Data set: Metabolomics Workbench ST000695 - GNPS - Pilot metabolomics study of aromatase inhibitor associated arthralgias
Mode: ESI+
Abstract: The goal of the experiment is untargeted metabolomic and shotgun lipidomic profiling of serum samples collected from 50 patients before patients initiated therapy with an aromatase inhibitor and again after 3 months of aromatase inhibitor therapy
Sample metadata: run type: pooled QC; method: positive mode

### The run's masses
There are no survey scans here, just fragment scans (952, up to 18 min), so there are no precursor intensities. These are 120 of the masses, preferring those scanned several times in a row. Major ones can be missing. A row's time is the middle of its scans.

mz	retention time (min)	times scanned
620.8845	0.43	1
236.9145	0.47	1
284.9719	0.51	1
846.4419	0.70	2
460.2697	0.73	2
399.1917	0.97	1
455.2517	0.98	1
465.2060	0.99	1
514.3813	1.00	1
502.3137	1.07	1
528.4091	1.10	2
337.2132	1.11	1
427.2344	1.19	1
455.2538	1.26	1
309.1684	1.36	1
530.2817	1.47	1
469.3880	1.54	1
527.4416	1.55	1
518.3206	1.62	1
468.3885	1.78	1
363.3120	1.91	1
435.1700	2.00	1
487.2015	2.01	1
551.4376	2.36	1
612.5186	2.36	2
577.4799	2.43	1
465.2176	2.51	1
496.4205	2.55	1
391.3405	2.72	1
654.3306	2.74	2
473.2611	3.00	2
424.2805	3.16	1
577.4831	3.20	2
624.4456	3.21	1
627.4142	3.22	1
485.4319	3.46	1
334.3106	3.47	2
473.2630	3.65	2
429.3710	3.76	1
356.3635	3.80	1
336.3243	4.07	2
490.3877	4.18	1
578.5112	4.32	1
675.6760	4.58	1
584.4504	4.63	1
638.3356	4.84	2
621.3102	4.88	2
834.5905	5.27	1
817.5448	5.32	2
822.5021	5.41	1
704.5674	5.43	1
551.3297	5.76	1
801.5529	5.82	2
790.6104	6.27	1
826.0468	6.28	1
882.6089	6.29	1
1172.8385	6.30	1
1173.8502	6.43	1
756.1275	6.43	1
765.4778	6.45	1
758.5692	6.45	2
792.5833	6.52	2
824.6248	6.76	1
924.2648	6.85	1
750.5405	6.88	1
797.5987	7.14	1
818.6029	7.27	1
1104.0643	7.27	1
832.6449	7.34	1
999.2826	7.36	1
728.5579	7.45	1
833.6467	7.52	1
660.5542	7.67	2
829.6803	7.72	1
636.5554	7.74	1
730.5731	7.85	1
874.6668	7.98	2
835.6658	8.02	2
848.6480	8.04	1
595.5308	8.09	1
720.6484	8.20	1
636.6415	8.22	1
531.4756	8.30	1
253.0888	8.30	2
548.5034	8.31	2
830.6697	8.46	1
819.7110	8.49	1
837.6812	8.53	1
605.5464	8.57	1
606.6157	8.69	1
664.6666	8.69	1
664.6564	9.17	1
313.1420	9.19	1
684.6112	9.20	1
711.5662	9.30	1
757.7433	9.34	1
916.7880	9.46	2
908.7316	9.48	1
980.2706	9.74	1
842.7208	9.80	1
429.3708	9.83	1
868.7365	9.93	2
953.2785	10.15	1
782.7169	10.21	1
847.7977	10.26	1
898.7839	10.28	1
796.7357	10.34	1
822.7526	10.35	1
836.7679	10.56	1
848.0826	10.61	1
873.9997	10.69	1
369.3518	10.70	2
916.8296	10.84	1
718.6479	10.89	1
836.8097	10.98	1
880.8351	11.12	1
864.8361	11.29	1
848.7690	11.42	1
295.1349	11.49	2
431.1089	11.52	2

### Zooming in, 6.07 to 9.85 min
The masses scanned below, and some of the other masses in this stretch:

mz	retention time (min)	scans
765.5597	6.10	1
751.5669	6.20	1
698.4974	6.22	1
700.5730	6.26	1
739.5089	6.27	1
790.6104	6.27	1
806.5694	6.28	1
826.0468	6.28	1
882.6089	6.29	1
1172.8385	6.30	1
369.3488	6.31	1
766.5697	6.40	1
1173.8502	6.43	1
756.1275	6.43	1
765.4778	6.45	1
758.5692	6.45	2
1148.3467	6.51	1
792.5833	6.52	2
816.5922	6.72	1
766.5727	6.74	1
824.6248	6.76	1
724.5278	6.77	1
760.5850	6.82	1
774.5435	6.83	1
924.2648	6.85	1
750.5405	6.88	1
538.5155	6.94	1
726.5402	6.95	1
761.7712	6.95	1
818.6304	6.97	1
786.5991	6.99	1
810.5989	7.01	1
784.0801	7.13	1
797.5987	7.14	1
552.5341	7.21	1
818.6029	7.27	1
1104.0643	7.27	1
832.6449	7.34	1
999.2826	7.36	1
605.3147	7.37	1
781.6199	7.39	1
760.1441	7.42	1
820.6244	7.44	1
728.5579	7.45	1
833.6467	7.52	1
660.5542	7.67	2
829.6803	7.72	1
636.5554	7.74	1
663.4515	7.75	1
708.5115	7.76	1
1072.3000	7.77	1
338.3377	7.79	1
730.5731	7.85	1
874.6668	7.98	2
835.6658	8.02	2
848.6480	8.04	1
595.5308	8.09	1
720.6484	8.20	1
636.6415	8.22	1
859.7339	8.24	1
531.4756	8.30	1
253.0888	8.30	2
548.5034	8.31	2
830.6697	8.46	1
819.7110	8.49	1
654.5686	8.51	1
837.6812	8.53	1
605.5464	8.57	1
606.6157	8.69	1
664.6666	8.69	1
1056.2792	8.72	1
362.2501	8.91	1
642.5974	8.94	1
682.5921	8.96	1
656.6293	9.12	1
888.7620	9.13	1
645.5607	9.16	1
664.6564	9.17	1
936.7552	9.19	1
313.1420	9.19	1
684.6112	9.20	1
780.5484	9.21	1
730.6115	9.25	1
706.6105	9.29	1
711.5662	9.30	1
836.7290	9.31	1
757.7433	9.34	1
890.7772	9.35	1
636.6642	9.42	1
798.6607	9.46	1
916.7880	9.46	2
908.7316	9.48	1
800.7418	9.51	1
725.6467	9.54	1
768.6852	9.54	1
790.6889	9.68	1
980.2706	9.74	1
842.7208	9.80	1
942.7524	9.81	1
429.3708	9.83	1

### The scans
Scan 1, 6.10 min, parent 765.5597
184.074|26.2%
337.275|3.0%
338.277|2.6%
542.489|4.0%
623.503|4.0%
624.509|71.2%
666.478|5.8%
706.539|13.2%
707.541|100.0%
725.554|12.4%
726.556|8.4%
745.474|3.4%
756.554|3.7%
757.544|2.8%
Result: Likely the lipid PC O-36:6 (C44H78NO7P, [M+H]+). What was isolated is the M+1 isotope of that ion. Estimated probability 0.74.

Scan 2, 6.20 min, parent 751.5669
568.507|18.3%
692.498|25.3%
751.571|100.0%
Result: [M+Na]+ of SM 36:2;O2, C41H81N2O6P. Estimated probability 0.96.
Fragment ions:
  692.498 C38H72NNaO6P+
  751.571 C41H81N2NaO6P+ precursor

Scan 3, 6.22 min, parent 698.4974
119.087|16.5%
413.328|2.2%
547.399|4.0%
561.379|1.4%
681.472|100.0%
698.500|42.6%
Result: Best ion formula, uncertain: C42H68NO7+. Estimated probability 0.58.
Fragment ions:
  681.472 C42H65O7+
  698.500 C42H68NO7+ precursor
Ranked candidates for C42H64O7 [M+NH4]+:
  CCCCCCCCCCCCCCCCCC(=O)OCC(O)C1OC(c2ccc(C)c(C)c2)OC2COC(c3ccc(C)c(C)c3)OC21 (14%)
  something else (86%)

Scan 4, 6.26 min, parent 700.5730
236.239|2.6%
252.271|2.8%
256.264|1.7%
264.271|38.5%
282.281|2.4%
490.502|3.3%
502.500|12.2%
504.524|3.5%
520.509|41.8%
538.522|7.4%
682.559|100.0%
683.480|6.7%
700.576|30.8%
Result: Fragments are those of a hexosylceramide. Mass fits HexCer 18:1;O2/16:0, C40H77NO8, as [M+H]+.
Fragment ions:
  264.271 C18H34N+
  502.500 C34H64NO+
  520.509 C34H66NO2+
  538.522 C34H68NO3+
  682.559 C40H76NO7+
  700.576 C40H78NO8+ precursor

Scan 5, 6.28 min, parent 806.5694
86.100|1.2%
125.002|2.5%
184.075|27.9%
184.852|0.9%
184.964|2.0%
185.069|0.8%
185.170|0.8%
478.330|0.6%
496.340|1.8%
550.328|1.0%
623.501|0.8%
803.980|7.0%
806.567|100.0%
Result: [M+H]+ of PC 38:6, C46H80NO8P (rule-based lipid annotation). Sum composition; the individual chains are not resolved.
Fragment ions:
  184.075 C12H10NO+
  806.567 C46H81NO8P+ precursor

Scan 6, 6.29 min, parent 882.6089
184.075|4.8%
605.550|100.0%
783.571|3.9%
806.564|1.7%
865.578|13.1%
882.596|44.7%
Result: [M+NH4]+ of PI 36:1, C45H85O13P (rule-based lipid annotation). Only the total of carbons and double bonds is known.
Fragment ions:
  605.550 C39H73O4+
  865.578 C45H86O13P+

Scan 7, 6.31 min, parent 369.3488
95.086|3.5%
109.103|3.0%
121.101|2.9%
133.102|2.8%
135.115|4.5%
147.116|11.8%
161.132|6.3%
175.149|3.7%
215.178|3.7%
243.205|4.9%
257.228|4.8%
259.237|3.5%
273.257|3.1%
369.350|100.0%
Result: Likely formula C27H48O2 ([M+H-2H2O]+, ion C27H45+). Estimated probability 0.80. Likely class: Steroids and steroid derivatives.
Fragment ions:
  95.086 C7H11+
  121.101 C9H13+
  133.102 C10H13+
  147.116 C11H15+
  161.132 C12H17+
  175.149 C13H19+
  257.228 C19H29+
  273.257 C20H33+
  369.350 C27H45+ precursor
Ranked candidates for C27H48O2 [M+H-2H2O]+:
  5-beta-cholestan-3-beta,6-beta-diol, CC(C)CCCC(C)C1CCC2C3CC(O)C4CC(O)CCC4(C)C3CCC12C (13%)
  CC(C)CCCC(C)C1CCC2C3CCC4CC(O)CC(O)C4(C)C3CCC12C (6%)
  5beta-cholestane-3alpha,7alpha-diol, CC(C)CCCC(C)C1CCC2C3C(O)CC4CC(O)CCC4(C)C3CCC12C (5%)
  5alpha-Hydroxycholesterol, CC(C)CCCC(C)C1CCC2C3CCC4(O)CC(O)CCC4(C)C3CCC12C (5%)
  something else (71%)

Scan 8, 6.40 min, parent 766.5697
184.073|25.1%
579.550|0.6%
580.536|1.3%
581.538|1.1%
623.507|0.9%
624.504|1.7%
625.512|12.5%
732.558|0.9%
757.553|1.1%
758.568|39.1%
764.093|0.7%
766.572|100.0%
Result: ether phosphatidylcholine; PC O-36:5; C44H80NO7P; [M+H]+. Only the total of carbons and double bonds is known.
Fragment ions:
  184.073 C5H15NO4P+
  766.572 C44H81NO7P+ precursor

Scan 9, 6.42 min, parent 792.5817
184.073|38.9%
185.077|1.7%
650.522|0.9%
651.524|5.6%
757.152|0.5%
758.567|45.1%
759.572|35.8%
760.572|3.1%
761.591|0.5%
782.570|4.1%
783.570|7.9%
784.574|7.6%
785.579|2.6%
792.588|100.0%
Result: The ion is C46H83NO7P+.

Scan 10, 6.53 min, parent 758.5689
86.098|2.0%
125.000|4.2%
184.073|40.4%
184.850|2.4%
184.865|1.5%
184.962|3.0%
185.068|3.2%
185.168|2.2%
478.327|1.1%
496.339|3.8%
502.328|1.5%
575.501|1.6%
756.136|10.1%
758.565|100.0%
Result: Lipid: PC 34:2 (C42H80NO8P, [M+H]+).
Fragment ions:
  125.000 C2H6O4P+
  184.073 C5H15NO4P+
  496.339 C24H51NO7P+
  758.565 C42H81NO8P+ precursor

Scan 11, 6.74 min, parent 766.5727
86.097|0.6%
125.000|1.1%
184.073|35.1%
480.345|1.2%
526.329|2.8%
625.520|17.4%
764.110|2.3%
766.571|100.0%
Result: [M+H]+ of PC O-36:5, C44H80NO7P (rule-based lipid annotation).
Fragment ions:
  184.073 C5H15NO4P+
  526.329 C28H49NO6P+
  766.571 C44H81NO7P+ precursor

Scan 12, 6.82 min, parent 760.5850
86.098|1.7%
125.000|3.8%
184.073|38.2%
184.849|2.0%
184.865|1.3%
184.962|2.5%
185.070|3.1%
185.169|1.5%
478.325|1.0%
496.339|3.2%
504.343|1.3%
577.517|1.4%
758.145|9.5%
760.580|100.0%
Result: PC 34:1, C42H82NO8P, [M+H]+; phosphatidylcholine by its class-specific fragments. Sum composition; the individual chains are not resolved.
Fragment ions:
  125.000 C2H6O4P+
  184.073 C5H15NO4P+
  496.339 C24H51NO7P+
  760.580 C42H83NO8P+ precursor

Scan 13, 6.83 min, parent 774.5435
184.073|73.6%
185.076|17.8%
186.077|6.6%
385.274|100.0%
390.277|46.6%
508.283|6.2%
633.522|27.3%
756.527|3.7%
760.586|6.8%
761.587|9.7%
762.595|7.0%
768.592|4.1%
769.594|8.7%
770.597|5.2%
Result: The ion is C45H77NO7P+. Estimated probability 0.99. Likely class: Glycerophospholipids.
Fragment ions:
  184.073 C5H15NO4P+
  390.277 C20H41NO4P+
  508.283 C27H43NO6P+

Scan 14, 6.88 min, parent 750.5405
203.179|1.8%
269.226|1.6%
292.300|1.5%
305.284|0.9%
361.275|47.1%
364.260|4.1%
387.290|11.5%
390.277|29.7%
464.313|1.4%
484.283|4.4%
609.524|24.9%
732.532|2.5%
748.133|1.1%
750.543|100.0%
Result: Likely formula C43H76NO7P ([M+H]+, ion C43H77NO7P+). Estimated probability 0.99. Likely class: Glycerophospholipids.
Fragment ions:
  361.275 C23H37O3+
  364.260 C18H39NO4P+
  387.290 C25H39O3+
  484.283 C25H43NO6P+
  609.524 C41H69O3+
  732.532 C43H75NO6P+
  750.543 C43H77NO7P+ precursor

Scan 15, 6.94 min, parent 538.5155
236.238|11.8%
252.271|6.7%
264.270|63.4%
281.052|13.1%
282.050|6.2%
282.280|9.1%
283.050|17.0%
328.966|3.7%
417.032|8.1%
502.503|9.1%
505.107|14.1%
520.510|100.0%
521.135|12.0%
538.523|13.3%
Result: The fragments point to ceramide: Cer 18:1;O2/16:0, C34H67NO3, [M+H]+. Double-bond positions are not determined.
Fragment ions:
  236.238 C16H30N+
  264.270 C18H34N+
  282.280 C18H36NO+
  520.510 C34H66NO2+
  538.523 C34H68NO3+ precursor

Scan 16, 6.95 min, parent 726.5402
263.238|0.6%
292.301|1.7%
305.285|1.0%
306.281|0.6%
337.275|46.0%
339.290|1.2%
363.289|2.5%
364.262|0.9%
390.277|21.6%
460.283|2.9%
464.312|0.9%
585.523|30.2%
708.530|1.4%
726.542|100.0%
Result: [M+H]+ of PE O-36:4, C41H76NO7P. Estimated probability 0.99.
Fragment ions:
  337.275 C21H37O3+
  363.289 C23H39O3+
  390.277 C20H41NO4P+
  460.283 C23H43NO6P+
  585.523 C39H69O3+
  726.542 C41H77NO7P+ precursor

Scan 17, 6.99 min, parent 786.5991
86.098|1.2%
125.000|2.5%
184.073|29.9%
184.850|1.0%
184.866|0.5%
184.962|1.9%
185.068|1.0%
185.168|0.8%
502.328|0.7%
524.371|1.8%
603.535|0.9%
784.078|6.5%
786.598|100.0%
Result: Level 3: PC 36:2 | C44H84NO8P | [M+H]+.
Fragment ions:
  125.000 C2H6O4P+
  184.073 C5H15NO4P+
  524.371 C26H55NO7P+
  786.598 C44H85NO8P+ precursor

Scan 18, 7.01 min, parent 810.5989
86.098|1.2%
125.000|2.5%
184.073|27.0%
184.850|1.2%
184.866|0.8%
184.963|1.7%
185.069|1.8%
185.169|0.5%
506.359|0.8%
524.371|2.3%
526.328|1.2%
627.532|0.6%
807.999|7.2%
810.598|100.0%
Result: Level 3: PC 38:4 | C46H84NO8P | [M+H]+. Sum composition; the individual chains are not resolved.
Fragment ions:
  125.000 C2H6O4P+
  184.073 C5H15NO4P+
  524.371 C26H55NO7P+
  526.328 C28H49NO6P+
  810.598 C46H85NO8P+ precursor

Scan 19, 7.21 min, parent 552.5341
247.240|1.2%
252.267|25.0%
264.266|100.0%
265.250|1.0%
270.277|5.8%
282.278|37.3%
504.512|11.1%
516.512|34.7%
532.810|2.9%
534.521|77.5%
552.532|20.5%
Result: The ion is C35H70NO3+. A better scan would help confirm this.

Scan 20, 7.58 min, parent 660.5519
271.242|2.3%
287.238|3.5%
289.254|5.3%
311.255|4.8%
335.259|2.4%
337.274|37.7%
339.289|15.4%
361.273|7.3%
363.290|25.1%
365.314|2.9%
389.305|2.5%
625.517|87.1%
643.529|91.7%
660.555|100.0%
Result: diacylglycerol; DG 38:5; C41H70O5; [M+NH4]+. Sum composition; the individual chains are not resolved.
Fragment ions:
  289.254 C20H33O+
  337.274 C21H37O3+
  339.289 C21H39O3+
  361.273 C23H37O3+
  363.290 C23H39O3+
  625.517 C41H69O4+
  643.529 C41H71O5+
  660.555 C41H74NO5+ precursor

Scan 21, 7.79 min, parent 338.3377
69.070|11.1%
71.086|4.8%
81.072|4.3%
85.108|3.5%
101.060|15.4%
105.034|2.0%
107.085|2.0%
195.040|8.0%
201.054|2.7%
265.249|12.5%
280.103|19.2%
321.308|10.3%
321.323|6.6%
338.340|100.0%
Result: Fragments with one fitting formula: 107.085 C8H11+, 101.060 C5H9O2+, 71.086 C5H11+, 69.070 C5H9+. No confident formula. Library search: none.

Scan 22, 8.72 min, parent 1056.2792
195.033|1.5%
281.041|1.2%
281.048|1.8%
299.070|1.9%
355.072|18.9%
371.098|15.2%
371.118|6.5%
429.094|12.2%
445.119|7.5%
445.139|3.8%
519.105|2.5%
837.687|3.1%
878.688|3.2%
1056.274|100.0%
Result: Reads as siloxane background ion. Estimated probability 0.95.

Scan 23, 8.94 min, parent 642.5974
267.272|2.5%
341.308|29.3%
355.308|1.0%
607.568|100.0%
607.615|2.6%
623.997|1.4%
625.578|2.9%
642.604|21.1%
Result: The ion is C39H80NO5+. Estimated probability 1.00. Likely class: Glycerolipids.
Fragment ions:
  341.308 C24H39N+•
  607.568 C39H75O4+
  642.604 C39H80NO5+ precursor

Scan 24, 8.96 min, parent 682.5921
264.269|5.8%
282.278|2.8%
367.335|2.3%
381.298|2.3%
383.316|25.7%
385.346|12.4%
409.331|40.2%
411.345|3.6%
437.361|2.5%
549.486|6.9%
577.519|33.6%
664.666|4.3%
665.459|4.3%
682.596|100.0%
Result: Best ion formula, uncertain: C41H80NO6+.
Fragment ions:
  264.269 C18H34N+
  282.278 C18H36NO+
  367.335 C27H43+
  383.316 C23H43O4+
  409.331 C25H45O4+
  411.345 C25H47O4+
  437.361 C27H49O4+
  549.486 C35H65O4+
  577.519 C37H69O4+
  682.596 C41H80NO6+ precursor

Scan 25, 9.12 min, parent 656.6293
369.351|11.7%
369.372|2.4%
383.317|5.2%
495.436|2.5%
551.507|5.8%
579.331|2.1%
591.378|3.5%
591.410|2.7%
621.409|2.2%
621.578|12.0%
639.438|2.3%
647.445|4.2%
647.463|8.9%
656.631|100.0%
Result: The ion is C42H83NNaO2+. This ion alone may not settle the call.

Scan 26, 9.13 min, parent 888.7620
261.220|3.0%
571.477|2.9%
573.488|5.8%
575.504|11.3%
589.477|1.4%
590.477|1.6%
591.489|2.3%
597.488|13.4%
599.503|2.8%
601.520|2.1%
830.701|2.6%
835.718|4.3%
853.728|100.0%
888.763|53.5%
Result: Likely formula C55H98O7 ([M+NH4]+, ion C55H102NO7+). Estimated probability 0.99. Likely class: Glycerolipids.
Fragment ions:
  573.488 C37H65O4+
  575.504 C37H67O4+
  835.718 C55H95O5+
  853.728 C55H97O6+
  888.763 C55H102NO7+ precursor

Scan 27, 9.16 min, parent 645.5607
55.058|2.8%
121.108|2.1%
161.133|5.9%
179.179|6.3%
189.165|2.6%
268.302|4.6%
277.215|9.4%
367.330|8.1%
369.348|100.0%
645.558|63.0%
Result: The ion is C45H73O2+. A better scan would help confirm this.

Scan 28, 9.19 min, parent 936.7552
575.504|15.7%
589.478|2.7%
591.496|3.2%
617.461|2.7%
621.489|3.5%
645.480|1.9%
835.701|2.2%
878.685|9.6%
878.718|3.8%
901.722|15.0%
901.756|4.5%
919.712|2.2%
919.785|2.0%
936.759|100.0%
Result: Best ion formula, uncertain: C57H103NNaO7+. This ion alone may not settle the call. Estimated probability 0.63.
Fragment ions:
  589.478 C35H66NaO5+
  617.461 C35H64NNaO6+•
  621.489 C39H66NaO4+
  878.685 C53H93NNaO7+
  878.718 C54H97NNaO6+
  936.759 C57H103NNaO7+ precursor

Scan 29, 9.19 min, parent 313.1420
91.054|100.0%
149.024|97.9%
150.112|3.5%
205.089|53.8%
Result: Likely Benzyl butyl phthalate, CCCCOC(=O)c1ccccc1C(=O)OCc1ccccc1 or a close isomer (C19H20O4, [M+H]+). Estimated probability 0.81. Likely class: Benzene and substituted derivatives.
Fragment ions:
  91.054 C7H7+
  149.024 C8H5O3+
Ranked candidates for C19H20O4 [M+H]+:
  Benzyl butyl phthalate, CCCCOC(=O)c1ccccc1C(=O)OCc1ccccc1 (45%)
  something else (55%)

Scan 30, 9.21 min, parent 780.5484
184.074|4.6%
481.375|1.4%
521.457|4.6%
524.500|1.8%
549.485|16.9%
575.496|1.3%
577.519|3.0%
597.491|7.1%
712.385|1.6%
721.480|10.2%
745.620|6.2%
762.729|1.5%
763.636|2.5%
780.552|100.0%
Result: Likely the lipid PC 36:5 (C44H78NO8P, [M+H]+). A better scan would help confirm this. Estimated probability 0.77.
Fragment ions:
  184.074 C5H15NO4P+
  521.457 C33H61O4+
  549.485 C35H65O4+
  577.519 C37H69O4+
  721.480 C41H70O8P+
  780.552 C44H79NO8P+ precursor

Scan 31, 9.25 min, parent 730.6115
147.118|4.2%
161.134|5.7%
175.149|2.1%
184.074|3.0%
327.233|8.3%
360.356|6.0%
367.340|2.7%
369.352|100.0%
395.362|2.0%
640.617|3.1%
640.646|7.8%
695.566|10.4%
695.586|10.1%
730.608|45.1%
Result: Likely the lipid CE 22:6;O (C49H76O3, [M+NH4]+). Estimated probability 0.82.
Fragment ions:
  147.118 C11H15+
  327.233 C22H31O2+
  369.352 C27H45+
  730.608 C49H80NO3+ precursor

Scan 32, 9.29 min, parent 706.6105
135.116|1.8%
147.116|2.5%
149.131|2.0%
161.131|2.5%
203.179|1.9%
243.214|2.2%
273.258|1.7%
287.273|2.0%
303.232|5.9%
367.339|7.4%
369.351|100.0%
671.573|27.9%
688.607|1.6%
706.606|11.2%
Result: [M+NH4]+ of CE 20:4;O, C47H76O3. Estimated probability 0.99.
Fragment ions:
  303.232 C20H31O2+
  369.351 C27H45+
  671.573 C47H75O2+

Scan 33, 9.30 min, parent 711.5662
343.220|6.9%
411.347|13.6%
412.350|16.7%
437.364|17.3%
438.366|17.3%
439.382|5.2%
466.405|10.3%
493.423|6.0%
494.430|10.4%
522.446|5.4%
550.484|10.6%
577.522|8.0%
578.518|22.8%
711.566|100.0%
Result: Comes out with scan 32, and together they fit one molecule, C47H76O3, as [M+NH4]+ there and [M+Na]+ here. That would make the ion C47H76NaO3+.

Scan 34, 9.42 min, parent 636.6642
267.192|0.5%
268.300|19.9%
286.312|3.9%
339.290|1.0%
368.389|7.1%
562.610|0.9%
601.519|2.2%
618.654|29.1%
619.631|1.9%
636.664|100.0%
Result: [M+H]+ of C42H85NO2; a weak lead is N-[(2S,3R)-3-hydroxyoctadecan-2-yl]tetracosanamide, CCCCCCCCCCCCCCCCCCCCCCCC(=O)NC(C)C(O)CCCCCCCCCCCCCCC or something close to it. Estimated probability 0.53.
Fragment ions:
  268.300 C18H38N+
  286.312 C18H40NO+
  368.389 C24H50NO+
  618.654 C42H84NO+
  636.664 C42H86NO2+ precursor

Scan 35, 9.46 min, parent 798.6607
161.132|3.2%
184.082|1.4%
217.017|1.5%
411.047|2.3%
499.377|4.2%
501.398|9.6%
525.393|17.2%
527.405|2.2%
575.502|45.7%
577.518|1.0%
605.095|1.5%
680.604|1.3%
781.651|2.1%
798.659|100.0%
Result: Best ion formula, uncertain: C50H88NO6+.
Fragment ions:
  161.132 C12H17+
  499.377 C32H51O4+
  525.393 C34H53O4+
  575.502 C37H67O4+
  798.659 C50H88NO6+ precursor

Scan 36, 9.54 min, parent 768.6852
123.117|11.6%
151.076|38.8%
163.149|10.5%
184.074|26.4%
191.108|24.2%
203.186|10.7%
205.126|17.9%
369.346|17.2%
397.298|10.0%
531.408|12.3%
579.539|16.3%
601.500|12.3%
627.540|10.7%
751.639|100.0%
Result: Fragments with one fitting formula: 163.149 C12H19+, 123.117 C9H15+. No confident formula. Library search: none.

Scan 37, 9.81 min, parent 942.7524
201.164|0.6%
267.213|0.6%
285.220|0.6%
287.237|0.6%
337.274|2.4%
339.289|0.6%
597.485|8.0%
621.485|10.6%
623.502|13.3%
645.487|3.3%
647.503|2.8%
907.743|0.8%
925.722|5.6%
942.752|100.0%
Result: The ion is C61H100NO6+. Estimated probability 1.00. Likely class: Glycerolipids.
Fragment ions:
  201.164 C15H21+
  285.220 C20H29O+
  287.237 C20H31O+
  337.274 C21H37O3+
  339.289 C21H39O3+
  597.485 C39H65O4+
  621.485 C41H65O4+
  623.502 C41H67O4+
  645.487 C43H65O4+
  647.503 C43H67O4+
  942.752 C61H100NO6+ precursor

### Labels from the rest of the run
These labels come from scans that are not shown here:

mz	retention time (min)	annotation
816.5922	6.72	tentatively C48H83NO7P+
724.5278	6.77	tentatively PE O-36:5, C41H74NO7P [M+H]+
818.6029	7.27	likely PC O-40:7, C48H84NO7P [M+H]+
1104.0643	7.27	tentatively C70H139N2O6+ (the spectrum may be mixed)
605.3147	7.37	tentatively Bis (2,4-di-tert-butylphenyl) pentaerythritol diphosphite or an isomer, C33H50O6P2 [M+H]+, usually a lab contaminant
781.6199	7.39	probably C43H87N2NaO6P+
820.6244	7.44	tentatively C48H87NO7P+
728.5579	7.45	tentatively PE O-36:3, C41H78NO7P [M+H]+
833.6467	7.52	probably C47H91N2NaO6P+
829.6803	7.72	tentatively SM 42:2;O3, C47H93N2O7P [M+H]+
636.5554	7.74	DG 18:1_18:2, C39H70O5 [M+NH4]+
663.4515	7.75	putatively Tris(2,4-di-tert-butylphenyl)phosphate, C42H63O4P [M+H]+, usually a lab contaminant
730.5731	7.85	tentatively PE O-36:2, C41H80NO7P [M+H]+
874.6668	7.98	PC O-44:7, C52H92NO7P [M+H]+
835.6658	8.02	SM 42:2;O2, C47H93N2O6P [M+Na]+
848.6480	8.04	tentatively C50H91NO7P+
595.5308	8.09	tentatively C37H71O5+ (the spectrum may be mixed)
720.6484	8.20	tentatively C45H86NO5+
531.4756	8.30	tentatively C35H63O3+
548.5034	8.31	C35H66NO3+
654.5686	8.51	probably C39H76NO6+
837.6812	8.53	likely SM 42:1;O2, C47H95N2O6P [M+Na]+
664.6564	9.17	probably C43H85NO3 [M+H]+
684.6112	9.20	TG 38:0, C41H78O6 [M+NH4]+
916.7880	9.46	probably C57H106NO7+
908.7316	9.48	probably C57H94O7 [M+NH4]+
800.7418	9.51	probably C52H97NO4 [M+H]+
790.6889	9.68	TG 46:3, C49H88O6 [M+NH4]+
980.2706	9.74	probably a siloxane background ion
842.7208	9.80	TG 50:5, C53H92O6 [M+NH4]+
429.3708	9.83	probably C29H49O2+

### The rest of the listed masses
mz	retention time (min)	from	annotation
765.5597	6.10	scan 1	perhaps an isotope peak of C44H79NO7P+
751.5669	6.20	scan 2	SM 36:2;O2, C41H81N2O6P [M+Na]+
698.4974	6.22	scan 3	tentatively C42H68NO7+
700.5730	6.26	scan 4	HexCer 18:1;O2/16:0, C40H77NO8 [M+H]+
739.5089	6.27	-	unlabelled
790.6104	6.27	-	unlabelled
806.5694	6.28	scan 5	PC 38:6, C46H80NO8P [M+H]+
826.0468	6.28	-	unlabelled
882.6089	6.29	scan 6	PI 36:1, C45H85O13P [M+NH4]+
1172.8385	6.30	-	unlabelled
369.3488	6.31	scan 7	probably C27H48O2 [M+H-2H2O]+
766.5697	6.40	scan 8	PC O-36:5, C44H80NO7P [M+H]+
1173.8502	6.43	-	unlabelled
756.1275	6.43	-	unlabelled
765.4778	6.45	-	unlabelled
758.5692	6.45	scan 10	PC 34:2, C42H80NO8P [M+H]+
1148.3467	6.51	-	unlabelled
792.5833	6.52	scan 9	probably C46H83NO7P+
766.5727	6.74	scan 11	PC O-36:5, C44H80NO7P [M+H]+
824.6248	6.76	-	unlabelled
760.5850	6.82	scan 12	PC 34:1, C42H82NO8P [M+H]+
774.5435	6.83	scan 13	C45H77NO7P+
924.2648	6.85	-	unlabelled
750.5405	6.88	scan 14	probably C43H76NO7P [M+H]+
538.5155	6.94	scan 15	Cer 18:1;O2/16:0, C34H67NO3 [M+H]+
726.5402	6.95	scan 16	PE O-36:4, C41H76NO7P [M+H]+
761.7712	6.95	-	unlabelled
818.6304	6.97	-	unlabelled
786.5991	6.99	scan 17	PC 36:2, C44H84NO8P [M+H]+
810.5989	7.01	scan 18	PC 38:4, C46H84NO8P [M+H]+
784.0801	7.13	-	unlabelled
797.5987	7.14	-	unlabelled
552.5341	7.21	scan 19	probably C35H70NO3+
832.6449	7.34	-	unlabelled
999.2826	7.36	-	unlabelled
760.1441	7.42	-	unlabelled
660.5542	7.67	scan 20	DG 38:5, C41H70O5 [M+NH4]+
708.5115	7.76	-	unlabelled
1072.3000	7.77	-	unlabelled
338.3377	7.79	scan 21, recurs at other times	unlabelled (perhaps background, or a peak's tail)
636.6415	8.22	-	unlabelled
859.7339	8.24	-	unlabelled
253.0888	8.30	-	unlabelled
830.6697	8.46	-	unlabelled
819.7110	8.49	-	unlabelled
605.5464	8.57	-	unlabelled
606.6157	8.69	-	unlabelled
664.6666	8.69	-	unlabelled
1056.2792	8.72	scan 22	probably a siloxane background ion
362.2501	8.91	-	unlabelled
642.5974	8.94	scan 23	C39H80NO5+
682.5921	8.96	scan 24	tentatively C41H80NO6+
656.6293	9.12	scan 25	probably C42H83NNaO2+
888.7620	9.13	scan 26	probably C55H98O7 [M+NH4]+
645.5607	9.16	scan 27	probably C45H73O2+
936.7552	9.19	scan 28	tentatively C57H103NNaO7+
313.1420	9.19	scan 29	likely Benzyl butyl phthalate or an isomer, C19H20O4 [M+H]+, usually a lab contaminant
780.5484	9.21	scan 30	likely PC 36:5, C44H78NO8P [M+H]+
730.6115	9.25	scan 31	likely CE 22:6;O, C49H76O3 [M+NH4]+
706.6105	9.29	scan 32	CE 20:4;O, C47H76O3 [M+NH4]+
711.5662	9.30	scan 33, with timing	probably [M+Na]+ of the molecule that gives 706.6105 (CE 20:4;O)
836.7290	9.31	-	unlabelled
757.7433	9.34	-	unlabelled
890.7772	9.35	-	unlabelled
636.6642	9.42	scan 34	tentatively N-[(2S,3R)-3-hydroxyoctadecan-2-yl]tetracosanamide or an isomer, C42H85NO2 [M+H]+
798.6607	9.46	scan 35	tentatively C50H88NO6+
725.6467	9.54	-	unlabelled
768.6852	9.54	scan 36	unlabelled
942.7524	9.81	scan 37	C61H100NO6+

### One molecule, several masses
- At 9.29 min, 2 masses probably come from one molecule, CE 20:4;O (C47H76O3): 706.6105 [M+NH4]+ and 711.5662 [M+Na]+.